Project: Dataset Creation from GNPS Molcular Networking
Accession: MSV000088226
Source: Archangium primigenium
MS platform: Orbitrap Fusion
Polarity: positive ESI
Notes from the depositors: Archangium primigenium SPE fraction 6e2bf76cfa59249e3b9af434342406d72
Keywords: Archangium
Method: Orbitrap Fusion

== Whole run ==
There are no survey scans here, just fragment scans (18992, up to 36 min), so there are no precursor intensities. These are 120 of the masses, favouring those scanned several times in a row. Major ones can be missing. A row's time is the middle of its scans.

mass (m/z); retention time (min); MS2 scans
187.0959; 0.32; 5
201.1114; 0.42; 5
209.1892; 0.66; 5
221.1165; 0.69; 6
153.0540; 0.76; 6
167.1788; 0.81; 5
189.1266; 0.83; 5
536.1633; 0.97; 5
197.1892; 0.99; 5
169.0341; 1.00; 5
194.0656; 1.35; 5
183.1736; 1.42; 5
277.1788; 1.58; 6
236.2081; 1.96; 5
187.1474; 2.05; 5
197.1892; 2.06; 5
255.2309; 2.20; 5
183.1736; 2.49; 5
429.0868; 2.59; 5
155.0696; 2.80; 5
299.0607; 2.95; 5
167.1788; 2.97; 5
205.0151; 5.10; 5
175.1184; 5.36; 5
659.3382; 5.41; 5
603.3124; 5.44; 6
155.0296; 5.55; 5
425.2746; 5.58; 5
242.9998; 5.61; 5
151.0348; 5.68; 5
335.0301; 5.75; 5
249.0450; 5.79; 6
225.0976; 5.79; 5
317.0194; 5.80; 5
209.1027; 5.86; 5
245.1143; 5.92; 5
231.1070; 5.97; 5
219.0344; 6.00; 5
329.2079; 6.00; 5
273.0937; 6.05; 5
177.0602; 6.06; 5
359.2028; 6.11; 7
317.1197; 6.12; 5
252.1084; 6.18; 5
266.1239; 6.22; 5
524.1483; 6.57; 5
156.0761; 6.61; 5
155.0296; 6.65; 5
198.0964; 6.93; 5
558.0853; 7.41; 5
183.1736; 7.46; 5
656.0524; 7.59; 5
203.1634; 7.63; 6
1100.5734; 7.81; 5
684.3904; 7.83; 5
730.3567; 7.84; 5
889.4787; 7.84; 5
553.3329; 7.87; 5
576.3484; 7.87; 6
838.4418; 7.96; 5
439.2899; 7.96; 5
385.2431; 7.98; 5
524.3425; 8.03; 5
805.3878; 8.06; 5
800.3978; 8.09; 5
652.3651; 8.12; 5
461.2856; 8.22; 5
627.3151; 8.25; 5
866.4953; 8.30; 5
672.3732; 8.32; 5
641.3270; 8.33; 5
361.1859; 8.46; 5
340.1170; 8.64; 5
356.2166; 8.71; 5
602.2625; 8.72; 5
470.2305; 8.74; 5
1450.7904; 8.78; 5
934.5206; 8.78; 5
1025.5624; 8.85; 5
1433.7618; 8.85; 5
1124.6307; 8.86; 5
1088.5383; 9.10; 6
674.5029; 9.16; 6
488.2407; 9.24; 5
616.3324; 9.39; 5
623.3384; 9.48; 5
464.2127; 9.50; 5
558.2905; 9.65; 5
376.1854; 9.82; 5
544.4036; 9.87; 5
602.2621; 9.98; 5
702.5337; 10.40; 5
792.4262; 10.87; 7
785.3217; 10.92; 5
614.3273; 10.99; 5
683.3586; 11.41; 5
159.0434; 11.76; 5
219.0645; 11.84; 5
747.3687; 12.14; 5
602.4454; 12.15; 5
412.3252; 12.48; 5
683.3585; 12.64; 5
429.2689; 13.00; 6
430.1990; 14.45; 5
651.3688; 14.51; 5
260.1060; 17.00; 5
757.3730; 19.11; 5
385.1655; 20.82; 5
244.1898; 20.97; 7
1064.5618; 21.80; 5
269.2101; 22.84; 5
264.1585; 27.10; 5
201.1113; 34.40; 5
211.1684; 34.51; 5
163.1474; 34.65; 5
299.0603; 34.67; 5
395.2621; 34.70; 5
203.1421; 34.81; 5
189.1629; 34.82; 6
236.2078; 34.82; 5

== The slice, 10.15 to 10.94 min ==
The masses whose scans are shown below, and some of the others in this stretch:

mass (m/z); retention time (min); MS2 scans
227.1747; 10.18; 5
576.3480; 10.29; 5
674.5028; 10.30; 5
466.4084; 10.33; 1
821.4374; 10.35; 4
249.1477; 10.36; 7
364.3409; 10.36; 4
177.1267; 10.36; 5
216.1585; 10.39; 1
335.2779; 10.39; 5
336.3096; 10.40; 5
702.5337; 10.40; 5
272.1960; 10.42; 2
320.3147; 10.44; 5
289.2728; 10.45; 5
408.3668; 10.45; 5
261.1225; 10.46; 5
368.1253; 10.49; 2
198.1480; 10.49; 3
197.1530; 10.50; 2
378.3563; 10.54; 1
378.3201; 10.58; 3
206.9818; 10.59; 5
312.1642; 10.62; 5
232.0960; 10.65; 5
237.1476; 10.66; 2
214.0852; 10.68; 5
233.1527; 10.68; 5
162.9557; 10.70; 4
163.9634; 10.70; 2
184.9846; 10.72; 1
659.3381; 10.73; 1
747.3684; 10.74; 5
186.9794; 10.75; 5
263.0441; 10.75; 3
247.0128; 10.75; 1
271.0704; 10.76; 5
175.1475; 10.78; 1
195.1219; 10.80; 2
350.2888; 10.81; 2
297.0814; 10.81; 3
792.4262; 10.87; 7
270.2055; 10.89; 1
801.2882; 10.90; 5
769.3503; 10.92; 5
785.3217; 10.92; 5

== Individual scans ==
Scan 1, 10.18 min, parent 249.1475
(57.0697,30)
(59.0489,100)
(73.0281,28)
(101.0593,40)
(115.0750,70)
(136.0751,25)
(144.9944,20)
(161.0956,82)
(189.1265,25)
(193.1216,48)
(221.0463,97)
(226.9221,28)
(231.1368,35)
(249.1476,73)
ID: Precursor loses H2O to 231.1368, C2H4O2 to 189.1265. Fragments with one fitting formula: 115.0750 C6H11O2+, 101.0593 C5H9O2+, 73.0281 C3H5O2+, 59.0489 C3H7O+, 57.0697 C4H9+.

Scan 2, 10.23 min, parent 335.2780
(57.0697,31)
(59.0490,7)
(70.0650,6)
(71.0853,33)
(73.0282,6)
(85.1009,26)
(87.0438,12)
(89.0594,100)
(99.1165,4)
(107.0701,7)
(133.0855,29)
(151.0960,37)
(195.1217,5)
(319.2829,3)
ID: Tentatively 2-[2-[2-(2-decoxyethoxy)ethoxy]ethoxy]ethanol, CCCCCCCCCCOCCOCCOCCOCCO or a related isomer (C18H38O5, [M+H]+). Confidence 0.67. Class: Organooxygen compounds.
Annotated peaks: 57.0697 C4H9+; 59.0490 C3H7O+; 71.0853 C5H11+; 73.0282 C3H5O2+; 85.1009 C6H13+; 87.0438 C4H7O2+; 99.1165 C7H15+; 107.0701 C4H11O3+; 151.0960 C6H15O4+ (loss of C12H24O); 195.1217 C8H19O5+ (loss of C10H20)

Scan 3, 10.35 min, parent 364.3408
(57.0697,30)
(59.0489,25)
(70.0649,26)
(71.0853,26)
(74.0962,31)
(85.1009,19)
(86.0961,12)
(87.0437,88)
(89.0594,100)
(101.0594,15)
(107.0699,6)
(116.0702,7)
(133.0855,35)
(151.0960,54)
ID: Ion formula probably C20H46NO4+. Confidence 0.83.
Annotated peaks: 57.0697 C4H9+; 59.0489 C3H7O+; 71.0853 C5H11+; 85.1009 C6H13+; 87.0437 C4H7O2+; 101.0594 C5H9O2+; 107.0699 C4H11O3+; 151.0960 C6H15O4+

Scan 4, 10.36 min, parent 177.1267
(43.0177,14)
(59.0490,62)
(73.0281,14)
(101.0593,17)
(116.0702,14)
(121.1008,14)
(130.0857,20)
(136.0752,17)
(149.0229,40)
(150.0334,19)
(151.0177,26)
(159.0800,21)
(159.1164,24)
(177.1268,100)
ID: C12H17O+; most likely C12H16O as [M+H]+. No structure assigned.

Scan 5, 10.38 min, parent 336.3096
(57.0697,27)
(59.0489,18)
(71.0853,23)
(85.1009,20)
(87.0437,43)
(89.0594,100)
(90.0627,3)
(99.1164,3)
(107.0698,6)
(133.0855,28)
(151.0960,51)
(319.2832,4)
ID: Tentatively Triethylene Glycol Monododecyl Ether, CCCCCCCCCCCCOCCOCCOCCO or a related isomer (C18H38O4, [M+NH4]+). Confidence 0.50.
Annotated peaks: 57.0697 C4H9+; 59.0489 C3H7O+; 71.0853 C5H11+; 85.1009 C6H13+; 87.0437 C4H7O2+; 107.0698 C4H11O3+; 151.0960 C6H15O4+ (loss of C12H27N)

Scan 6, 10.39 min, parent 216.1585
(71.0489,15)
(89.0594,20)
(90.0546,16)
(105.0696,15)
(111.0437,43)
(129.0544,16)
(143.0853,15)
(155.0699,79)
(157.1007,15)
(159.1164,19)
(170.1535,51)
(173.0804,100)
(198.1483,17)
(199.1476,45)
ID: C11H22NO3+; most likely C11H21NO3 as [M+H]+. No structure assigned. Some main peaks are unassigned, so the spectrum may be mixed.

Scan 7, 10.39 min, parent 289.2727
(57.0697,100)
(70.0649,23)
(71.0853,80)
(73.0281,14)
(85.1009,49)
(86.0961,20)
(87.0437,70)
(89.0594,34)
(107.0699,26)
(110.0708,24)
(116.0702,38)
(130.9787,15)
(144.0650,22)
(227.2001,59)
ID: Fragments with one fitting formula: 107.0699 C4H11O3+, 89.0594 C4H9O2+, 87.0437 C4H7O2+, 86.0961 C5H12N+, 85.1009 C6H13+, 73.0281 C3H5O2+, 71.0853 C5H11+, 70.0649 C4H8N+, 57.0697 C4H9+.

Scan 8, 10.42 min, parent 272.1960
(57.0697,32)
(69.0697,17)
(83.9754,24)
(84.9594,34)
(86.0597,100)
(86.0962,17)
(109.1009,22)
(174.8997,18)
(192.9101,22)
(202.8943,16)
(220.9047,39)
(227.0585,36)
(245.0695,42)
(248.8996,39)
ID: Fragments with one fitting formula: 109.1009 C8H13+, 86.0962 C5H12N+, 86.0597 C4H8NO+, 69.0697 C5H9+, 57.0697 C4H9+.

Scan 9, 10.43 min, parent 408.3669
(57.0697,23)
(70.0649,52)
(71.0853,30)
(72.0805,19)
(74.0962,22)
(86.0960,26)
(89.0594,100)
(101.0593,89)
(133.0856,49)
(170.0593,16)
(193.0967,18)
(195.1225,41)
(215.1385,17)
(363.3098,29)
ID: The ion is C22H50NO5+. Confidence 0.92.
Annotated peaks: 57.0697 C4H9+; 71.0853 C5H11+; 101.0593 C5H9O2+; 195.1225 C8H19O5+; 363.3098 C20H43O5+ (loss of C2H7N)

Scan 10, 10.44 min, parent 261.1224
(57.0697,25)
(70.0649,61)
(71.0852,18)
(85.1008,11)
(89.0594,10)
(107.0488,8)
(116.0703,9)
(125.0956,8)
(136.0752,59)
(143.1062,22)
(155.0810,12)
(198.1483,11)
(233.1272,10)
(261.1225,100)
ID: [M+H]+ of C14H16N2O3: cyclo(tyrosyl-prolyl), O=C1NC(Cc2ccc(O)cc2)C(=O)N2CCCC12, or an isomer much like it. Confidence 0.90.
Annotated peaks: 57.0697 C4H9+; 70.0649 C4H8N+ (loss of C10H9NO3); 71.0852 C5H11+ (loss of C9H6N2O3); 85.1008 C6H13+ (loss of C8H4N2O3); 107.0488 C7H7O+ (loss of C7H10N2O2); 116.0703 C5H10NO2+ (loss of C9H7NO); 125.0956 C8H13O+ (loss of C6H4N2O2); 136.0752 C8H10NO+ (loss of C6H7NO2); 155.0810 C7H11N2O2+ (loss of C7H6O); 233.1272 C13H17N2O2+ (loss of CO); 261.1225 C14H17N2O3+ precursor

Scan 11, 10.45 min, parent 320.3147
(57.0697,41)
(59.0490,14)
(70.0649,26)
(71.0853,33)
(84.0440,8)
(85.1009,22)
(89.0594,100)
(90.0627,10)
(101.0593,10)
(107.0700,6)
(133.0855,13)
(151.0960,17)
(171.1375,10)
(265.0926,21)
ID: Ion formula probably C18H42NO3+. The call may need more than this one scan. Confidence 0.62.
Annotated peaks: 57.0697 C4H9+; 59.0490 C3H7O+; 71.0853 C5H11+; 85.1009 C6H13+; 101.0593 C5H9O2+; 107.0700 C4H11O3+; 171.1375 C10H19O2+

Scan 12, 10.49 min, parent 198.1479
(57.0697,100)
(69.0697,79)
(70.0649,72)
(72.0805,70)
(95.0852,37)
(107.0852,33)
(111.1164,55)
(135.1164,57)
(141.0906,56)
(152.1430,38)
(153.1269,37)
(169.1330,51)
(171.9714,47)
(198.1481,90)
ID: C11H20NO2+; most likely C11H19NO2 as [M+H]+. No structure assigned. Confidence 0.78.
Annotated peaks: 57.0697 C4H9+ (loss of C7H11NO2); 69.0697 C5H9+ (loss of C6H11NO2); 70.0649 C4H8N+ (loss of C7H12O2); 72.0805 C4H10N+ (loss of C7H10O2); 95.0852 C7H11+ (loss of C4H9NO2); 107.0852 C8H11+ (loss of C3H9NO2); 111.1164 C8H15+ (loss of C3H5NO2); 135.1164 C10H15+ (loss of CH5NO2); 141.0906 C8H13O2+ (loss of C3H7N); 152.1430 C10H18N+ (loss of CH2O2); 153.1269 C10H17O+ (loss of CH3NO); 198.1481 C11H20NO2+ precursor

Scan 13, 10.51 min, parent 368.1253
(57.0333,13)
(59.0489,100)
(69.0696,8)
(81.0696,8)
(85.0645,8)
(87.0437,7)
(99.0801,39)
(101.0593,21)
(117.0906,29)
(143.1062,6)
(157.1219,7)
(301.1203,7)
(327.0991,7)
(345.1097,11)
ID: Fragments with one fitting formula: 157.1219 C9H17O2+, 143.1062 C8H15O2+, 117.0906 C6H13O2+, 101.0593 C5H9O2+, 99.0801 C6H11O+, 87.0437 C4H7O2+, 85.0645 C5H9O+, 81.0696 C6H9+, 69.0696 C5H9+, 59.0489 C3H7O+, 57.0333 C3H5O+.

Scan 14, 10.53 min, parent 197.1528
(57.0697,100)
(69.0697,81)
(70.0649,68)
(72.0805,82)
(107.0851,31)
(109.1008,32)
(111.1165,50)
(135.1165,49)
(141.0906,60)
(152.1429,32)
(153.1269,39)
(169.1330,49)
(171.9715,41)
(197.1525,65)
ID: Precursor loses C4H8 to 141.0906. Fragments with one fitting formula: 169.1330 C9H17N2O+, 153.1269 C10H17O+, 152.1429 C10H18N+, 141.0906 C8H13O2+, 135.1165 C10H15+, 111.1165 C8H15+, 109.1008 C8H13+, 107.0851 C8H11+, 69.0697 C5H9+, 57.0697 C4H9+.

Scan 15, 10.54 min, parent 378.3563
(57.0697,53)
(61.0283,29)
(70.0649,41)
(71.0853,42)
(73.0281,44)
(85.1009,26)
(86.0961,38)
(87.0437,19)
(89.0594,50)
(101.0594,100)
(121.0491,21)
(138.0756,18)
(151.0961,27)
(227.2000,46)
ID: Ion formula probably C21H48NO4+. Confidence 0.78.
Annotated peaks: 57.0697 C4H9+; 61.0283 C2H5O2+; 71.0853 C5H11+; 73.0281 C3H5O2+; 85.1009 C6H13+; 87.0437 C4H7O2+; 101.0594 C5H9O2+; 121.0491 C4H9O4+; 151.0961 C6H15O4+

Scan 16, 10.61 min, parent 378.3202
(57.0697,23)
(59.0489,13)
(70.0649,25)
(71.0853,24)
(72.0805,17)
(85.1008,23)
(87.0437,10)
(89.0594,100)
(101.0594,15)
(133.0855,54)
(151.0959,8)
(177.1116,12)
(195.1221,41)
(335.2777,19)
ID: The ion is C20H44NO5+. Confidence 0.99.
Annotated peaks: 57.0697 C4H9+; 59.0489 C3H7O+; 71.0853 C5H11+; 85.1008 C6H13+; 87.0437 C4H7O2+; 101.0594 C5H9O2+; 151.0959 C6H15O4+; 195.1221 C8H19O5+ (loss of C12H25N); 335.2777 C18H39O5+ (loss of C2H5N)

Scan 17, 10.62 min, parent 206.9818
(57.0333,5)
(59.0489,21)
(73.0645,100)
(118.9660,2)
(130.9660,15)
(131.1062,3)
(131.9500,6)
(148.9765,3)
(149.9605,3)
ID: No annotation.

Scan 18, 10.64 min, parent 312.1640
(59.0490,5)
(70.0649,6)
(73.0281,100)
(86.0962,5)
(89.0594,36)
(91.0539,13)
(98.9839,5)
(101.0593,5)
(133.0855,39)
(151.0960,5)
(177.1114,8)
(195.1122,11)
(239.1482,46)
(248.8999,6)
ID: C12H26NO8+; most likely C12H22O8 as [M+NH4]+. No structure assigned. Confidence 0.76.
Annotated peaks: 59.0490 C3H7O+; 73.0281 C3H5O2+; 89.0594 C4H9O2+; 91.0539 C7H7+; 101.0593 C5H9O2+; 133.0855 C6H13O3+ (loss of C6H13NO5); 151.0960 C6H15O4+ (loss of C6H11NO4); 177.1114 C8H17O4+ (loss of C4H9NO4); 239.1482 C10H23O6+ (loss of C2H3NO2)
Chance of each structure for C12H22O8 [M+NH4]+: O=COCCOCCOCCOCCOCCOC=O (in silico): 0.14; O=C(O)CCOCCOCCOCCOCCC(=O)O: 0.07; none of these: 0.79

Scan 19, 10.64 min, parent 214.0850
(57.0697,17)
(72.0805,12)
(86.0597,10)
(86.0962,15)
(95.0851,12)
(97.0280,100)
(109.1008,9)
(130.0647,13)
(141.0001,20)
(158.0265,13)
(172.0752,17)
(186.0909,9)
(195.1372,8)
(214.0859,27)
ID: C13H12NO2+; most likely C13H11NO2 as [M+H]+. No structure assigned. Confidence 0.87. Class: Indoles and derivatives.
Annotated peaks: 97.0280 C5H5O2+ (loss of C8H7N); 130.0647 C9H8N+ (loss of C4H4O2); 172.0752 C11H10NO+ (loss of C2H2O); 186.0909 C12H12NO+ (loss of CO); 214.0859 C13H12NO2+ precursor

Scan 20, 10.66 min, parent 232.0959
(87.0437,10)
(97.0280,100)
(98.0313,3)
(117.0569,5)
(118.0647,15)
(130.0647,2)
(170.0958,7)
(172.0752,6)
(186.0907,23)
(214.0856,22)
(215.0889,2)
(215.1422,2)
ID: C13H14NO3+; most likely C13H13NO3 as [M+H]+. No structure assigned. Confidence 0.97.
Annotated peaks: 87.0437 C4H7O2+ (loss of C9H7NO); 97.0280 C5H5O2+ (loss of C8H9NO); 118.0647 C8H8N+ (loss of C5H6O3); 170.0958 C12H12N+ (loss of CH2O3); 172.0752 C11H10NO+ (loss of C2H4O2); 186.0907 C12H12NO+ (loss of CH2O2); 214.0856 C13H12NO2+ (loss of H2O)

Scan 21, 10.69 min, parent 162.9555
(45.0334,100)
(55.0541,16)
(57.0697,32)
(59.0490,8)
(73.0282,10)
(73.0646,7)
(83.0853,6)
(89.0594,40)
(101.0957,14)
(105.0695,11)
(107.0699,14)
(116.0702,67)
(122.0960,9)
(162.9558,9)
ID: Unknown.

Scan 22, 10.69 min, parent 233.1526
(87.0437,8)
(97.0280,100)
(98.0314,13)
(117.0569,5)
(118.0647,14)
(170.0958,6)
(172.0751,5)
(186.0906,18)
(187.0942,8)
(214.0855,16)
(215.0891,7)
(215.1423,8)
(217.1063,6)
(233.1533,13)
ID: The ion is C15H21O2+. Confidence 0.96.
Annotated peaks: 87.0437 C4H7O2+ (loss of C11H14); 97.0280 C5H5O2+ (loss of C10H16); 215.1423 C15H19O+ (loss of H2O); 233.1533 C15H21O2+ precursor

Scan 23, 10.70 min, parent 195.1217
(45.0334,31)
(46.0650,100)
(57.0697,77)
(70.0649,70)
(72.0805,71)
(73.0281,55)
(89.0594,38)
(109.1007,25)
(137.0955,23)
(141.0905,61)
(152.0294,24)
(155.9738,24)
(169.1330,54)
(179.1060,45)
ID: Precursor loses 3 H2O to 141.0905. Fragments with one fitting formula: 89.0594 C4H9O2+, 72.0805 C4H10N+, 70.0649 C4H8N+, 57.0697 C4H9+, 46.0650 C2H8N+, 45.0334 C2H5O+.

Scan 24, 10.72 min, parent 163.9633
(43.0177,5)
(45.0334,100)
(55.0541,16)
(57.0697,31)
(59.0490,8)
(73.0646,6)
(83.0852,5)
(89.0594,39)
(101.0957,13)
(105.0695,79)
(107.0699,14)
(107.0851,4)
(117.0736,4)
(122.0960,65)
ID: Not annotated.

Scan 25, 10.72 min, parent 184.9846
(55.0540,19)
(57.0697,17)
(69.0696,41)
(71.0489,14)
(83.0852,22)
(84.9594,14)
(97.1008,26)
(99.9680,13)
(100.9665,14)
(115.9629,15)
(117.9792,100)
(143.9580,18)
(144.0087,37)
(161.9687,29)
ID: No confident match or formula.

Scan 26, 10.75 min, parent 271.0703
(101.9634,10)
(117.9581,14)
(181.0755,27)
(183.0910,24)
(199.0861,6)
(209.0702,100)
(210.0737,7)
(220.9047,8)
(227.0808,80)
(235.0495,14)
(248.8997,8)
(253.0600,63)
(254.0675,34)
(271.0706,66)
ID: C14H11N2O4+; most likely C14H10N2O4 as [M+H]+. No structure assigned. Confidence 0.86.
Annotated peaks: 181.0755 C12H9N2+ (loss of C2H2O4); 183.0910 C12H11N2+ (loss of C2O4); 199.0861 C12H11N2O+ (loss of C2O3); 209.0702 C13H9N2O+ (loss of CH2O3); 227.0808 C13H11N2O2+ (loss of CO2); 253.0600 C14H9N2O3+ (loss of H2O); 254.0675 C14H10N2O3+•; 271.0706 C14H11N2O4+ precursor
Chance of each structure for C14H10N2O4 [M+H]+: 5,10-dihydrophenazine-2,7-dicarboxylic acid, O=C(O)c1ccc2c(c1)Nc1ccc(C(=O)O)cc1N2: 0.18; 5,5a-dihydrophenazine-1,6-dicarboxylic acid, O=C(O)C1=CC=CC2=Nc3c(cccc3C(=O)O)NC12: 0.12; 10H-phenazine-1,5-dicarboxylic acid, O=C(O)c1cccc2c1Nc1ccccc1N2C(=O)O: 0.06; 1,10-phenanthroline-1,10-dicarboxylic acid, O=C(O)N1C=CC=c2ccc3c(c21)N(C(=O)O)C=CC=3: 0.03; none of these: 0.61

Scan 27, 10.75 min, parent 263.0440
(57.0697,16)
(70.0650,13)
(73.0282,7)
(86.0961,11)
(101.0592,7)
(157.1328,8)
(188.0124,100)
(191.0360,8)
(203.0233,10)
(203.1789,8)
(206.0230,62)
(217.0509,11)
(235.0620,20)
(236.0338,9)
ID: Likely iron adduct ion: FeC8H17NO5+. Confidence 0.58.

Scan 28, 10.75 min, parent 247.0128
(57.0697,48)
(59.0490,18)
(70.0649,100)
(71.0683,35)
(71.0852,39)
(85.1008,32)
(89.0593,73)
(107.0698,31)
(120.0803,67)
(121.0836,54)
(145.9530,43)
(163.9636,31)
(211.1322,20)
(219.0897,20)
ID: Fragments with one fitting formula: 107.0698 C4H11O3+, 89.0593 C4H9O2+, 59.0490 C3H7O+.

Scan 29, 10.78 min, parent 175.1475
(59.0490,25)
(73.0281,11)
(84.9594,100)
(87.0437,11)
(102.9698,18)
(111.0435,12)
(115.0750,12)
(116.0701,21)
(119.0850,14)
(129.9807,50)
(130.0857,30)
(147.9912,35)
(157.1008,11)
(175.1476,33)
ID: Ion formula probably C13H19+. Possibly formed in the source. Some main peaks are unassigned, so the spectrum may be mixed.

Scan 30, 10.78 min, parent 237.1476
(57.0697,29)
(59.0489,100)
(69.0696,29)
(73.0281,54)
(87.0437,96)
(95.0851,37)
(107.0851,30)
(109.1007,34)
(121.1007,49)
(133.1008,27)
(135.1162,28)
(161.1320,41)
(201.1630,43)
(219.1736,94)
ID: C14H21O3+; most likely C14H20O3 as [M+H]+. No structure assigned. Confidence 0.95.
Annotated peaks: 57.0697 C4H9+ (loss of C10H12O3); 59.0489 C3H7O+ (loss of C11H14O2); 69.0696 C5H9+ (loss of C9H12O3); 73.0281 C3H5O2+ (loss of C11H16O); 87.0437 C4H7O2+ (loss of C10H14O); 95.0851 C7H11+ (loss of C7H10O3); 107.0851 C8H11+ (loss of C6H10O3); 109.1007 C8H13+ (loss of C6H8O3); 121.1007 C9H13+ (loss of C5H8O3); 133.1008 C10H13+ (loss of C4H8O3); 135.1162 C10H15+ (loss of C4H6O3); 161.1320 C12H17+ (loss of C2H4O3)

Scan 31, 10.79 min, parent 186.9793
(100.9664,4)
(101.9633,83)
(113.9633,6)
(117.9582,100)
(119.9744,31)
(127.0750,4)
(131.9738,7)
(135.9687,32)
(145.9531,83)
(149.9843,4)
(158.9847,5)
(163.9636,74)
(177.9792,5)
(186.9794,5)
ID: Reads as inorganic or metal-containing ion. Confidence 0.80.

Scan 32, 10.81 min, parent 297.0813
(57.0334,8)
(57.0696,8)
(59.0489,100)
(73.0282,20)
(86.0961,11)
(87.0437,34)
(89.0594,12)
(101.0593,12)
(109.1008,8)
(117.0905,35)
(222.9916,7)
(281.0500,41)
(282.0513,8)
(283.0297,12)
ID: Fragments with one fitting formula: 101.0593 C5H9O2+, 89.0594 C4H9O2+, 87.0437 C4H7O2+, 86.0961 C5H12N+, 73.0282 C3H5O2+, 59.0489 C3H7O+, 57.0696 C4H9+, 57.0334 C3H5O+.

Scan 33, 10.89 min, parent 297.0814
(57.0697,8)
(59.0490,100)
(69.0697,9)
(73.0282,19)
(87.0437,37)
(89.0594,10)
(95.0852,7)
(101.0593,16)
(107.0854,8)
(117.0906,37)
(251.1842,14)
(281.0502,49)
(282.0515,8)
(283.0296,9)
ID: Reads as metal adduct ion. This scan alone may not settle the call. Confidence 0.71.

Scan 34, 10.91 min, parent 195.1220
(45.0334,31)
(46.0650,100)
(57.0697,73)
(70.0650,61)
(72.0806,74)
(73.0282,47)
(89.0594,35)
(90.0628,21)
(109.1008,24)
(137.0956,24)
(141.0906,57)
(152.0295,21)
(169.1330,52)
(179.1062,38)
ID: Precursor loses 3 H2O to 141.0906. Fragments with one fitting formula: 89.0594 C4H9O2+, 72.0806 C4H10N+, 70.0650 C4H8N+, 57.0697 C4H9+, 46.0650 C2H8N+, 45.0334 C2H5O+.

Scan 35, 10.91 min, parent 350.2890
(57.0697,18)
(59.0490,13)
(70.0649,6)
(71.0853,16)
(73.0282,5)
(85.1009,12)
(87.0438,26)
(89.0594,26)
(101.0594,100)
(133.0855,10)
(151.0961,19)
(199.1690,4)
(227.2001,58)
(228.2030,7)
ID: C18H40NO5+; most likely C18H36O5 as [M+NH4]+. No structure assigned. Confidence 0.91.
Annotated peaks: 57.0697 C4H9+; 59.0490 C3H7O+; 71.0853 C5H11+; 73.0282 C3H5O2+; 85.1009 C6H13+; 87.0438 C4H7O2+; 101.0594 C5H9O2+; 151.0961 C6H15O4+ (loss of C12H25NO)
Chance of each structure for C18H36O5 [M+NH4]+: 2-[2-(2-hydroxyethoxy)ethoxy]ethyl dodecanoate, CCCCCCCCCCCC(=O)OCCOCCOCCO: 0.23; none of these: 0.77

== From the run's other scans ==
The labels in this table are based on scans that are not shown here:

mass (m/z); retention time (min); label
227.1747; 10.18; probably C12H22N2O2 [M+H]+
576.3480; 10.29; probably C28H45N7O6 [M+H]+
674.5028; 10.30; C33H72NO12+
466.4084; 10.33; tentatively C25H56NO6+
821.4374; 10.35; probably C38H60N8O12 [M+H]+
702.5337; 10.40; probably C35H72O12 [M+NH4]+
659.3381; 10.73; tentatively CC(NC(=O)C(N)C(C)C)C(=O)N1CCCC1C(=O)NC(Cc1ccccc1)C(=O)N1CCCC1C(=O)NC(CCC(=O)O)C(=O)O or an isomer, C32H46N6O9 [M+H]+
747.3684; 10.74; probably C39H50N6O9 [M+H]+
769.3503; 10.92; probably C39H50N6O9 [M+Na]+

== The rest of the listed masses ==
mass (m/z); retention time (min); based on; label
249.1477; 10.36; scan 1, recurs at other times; unknown (perhaps background, or a peak's tail)
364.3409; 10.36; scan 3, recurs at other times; tentatively C20H46NO4+ (perhaps background, or a peak's tail)
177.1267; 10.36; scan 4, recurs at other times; probably C12H16O [M+H]+ (perhaps background, or a peak's tail)
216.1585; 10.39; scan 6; probably C11H21NO3 [M+H]+ (the spectrum may be mixed)
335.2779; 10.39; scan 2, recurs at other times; tentatively 2-[2-[2-(2-decoxyethoxy)ethoxy]ethoxy]ethanol or an isomer, C18H38O5 [M+H]+, usually a lab contaminant (perhaps background, or a peak's tail)
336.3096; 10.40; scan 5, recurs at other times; tentatively Triethylene Glycol Monododecyl Ether or an isomer, C18H38O4 [M+NH4]+, usually a lab contaminant (perhaps background, or a peak's tail)
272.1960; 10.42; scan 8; unknown
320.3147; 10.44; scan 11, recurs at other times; tentatively C18H42NO3+ (perhaps background, or a peak's tail)
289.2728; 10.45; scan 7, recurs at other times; unknown (perhaps background, or a peak's tail)
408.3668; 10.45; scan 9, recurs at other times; C22H50NO5+ (perhaps background, or a peak's tail)
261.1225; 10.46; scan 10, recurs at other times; cyclo(tyrosyl-prolyl) or an isomer, C14H16N2O3 [M+H]+ (perhaps background, or a peak's tail)
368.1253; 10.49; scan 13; unknown
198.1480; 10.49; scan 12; probably C11H19NO2 [M+H]+
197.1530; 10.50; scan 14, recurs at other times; unknown (perhaps background, or a peak's tail)
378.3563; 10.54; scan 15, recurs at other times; tentatively C21H48NO4+ (perhaps background, or a peak's tail)
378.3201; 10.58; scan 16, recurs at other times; C20H44NO5+ (perhaps background, or a peak's tail)
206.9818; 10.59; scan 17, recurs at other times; unknown (perhaps background, or a peak's tail)
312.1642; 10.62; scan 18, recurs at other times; probably C12H22O8 [M+NH4]+ (perhaps background, or a peak's tail)
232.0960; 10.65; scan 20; probably C13H13NO3 [M+H]+
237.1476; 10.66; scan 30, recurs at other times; probably C14H20O3 [M+H]+ (perhaps background, or a peak's tail)
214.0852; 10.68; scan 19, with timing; probably [M+H-H2O]+ of the molecule that gives 232.0960 (C13H13NO3)
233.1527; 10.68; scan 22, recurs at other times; C15H21O2+ (perhaps background, or a peak's tail)
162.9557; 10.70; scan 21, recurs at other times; unknown (perhaps background, or a peak's tail)
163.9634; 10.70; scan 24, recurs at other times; unknown (perhaps background, or a peak's tail)
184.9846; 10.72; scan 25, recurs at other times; unknown (perhaps background, or a peak's tail)
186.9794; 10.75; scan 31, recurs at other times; probably an inorganic or metal-containing ion (perhaps background, or a peak's tail)
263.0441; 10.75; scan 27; probably an iron adduct ion
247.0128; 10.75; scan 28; unknown
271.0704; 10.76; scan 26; probably C14H10N2O4 [M+H]+
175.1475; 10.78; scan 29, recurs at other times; tentatively C13H19+ (the spectrum may be mixed) (perhaps background, or a peak's tail)
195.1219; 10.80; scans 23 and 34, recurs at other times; unknown (perhaps background, or a peak's tail)
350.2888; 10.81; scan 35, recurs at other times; probably C18H36O5 [M+NH4]+ (perhaps background, or a peak's tail)
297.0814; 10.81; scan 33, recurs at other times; probably a metal adduct ion (perhaps background, or a peak's tail)
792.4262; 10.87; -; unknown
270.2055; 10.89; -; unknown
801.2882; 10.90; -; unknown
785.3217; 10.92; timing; probably [M+K]+ of the molecule that gives 769.3503 (C39H50N6O9)

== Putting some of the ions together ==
- At 10.65 min, 2 masses probably come from one molecule, C13H13NO3: 232.0960 [M+H]+ and 214.0852 [M+H-H2O]+.
- At 10.92 min, 2 masses probably come from one molecule, C39H50N6O9: 769.3503 [M+Na]+ and 785.3217 [M+K]+.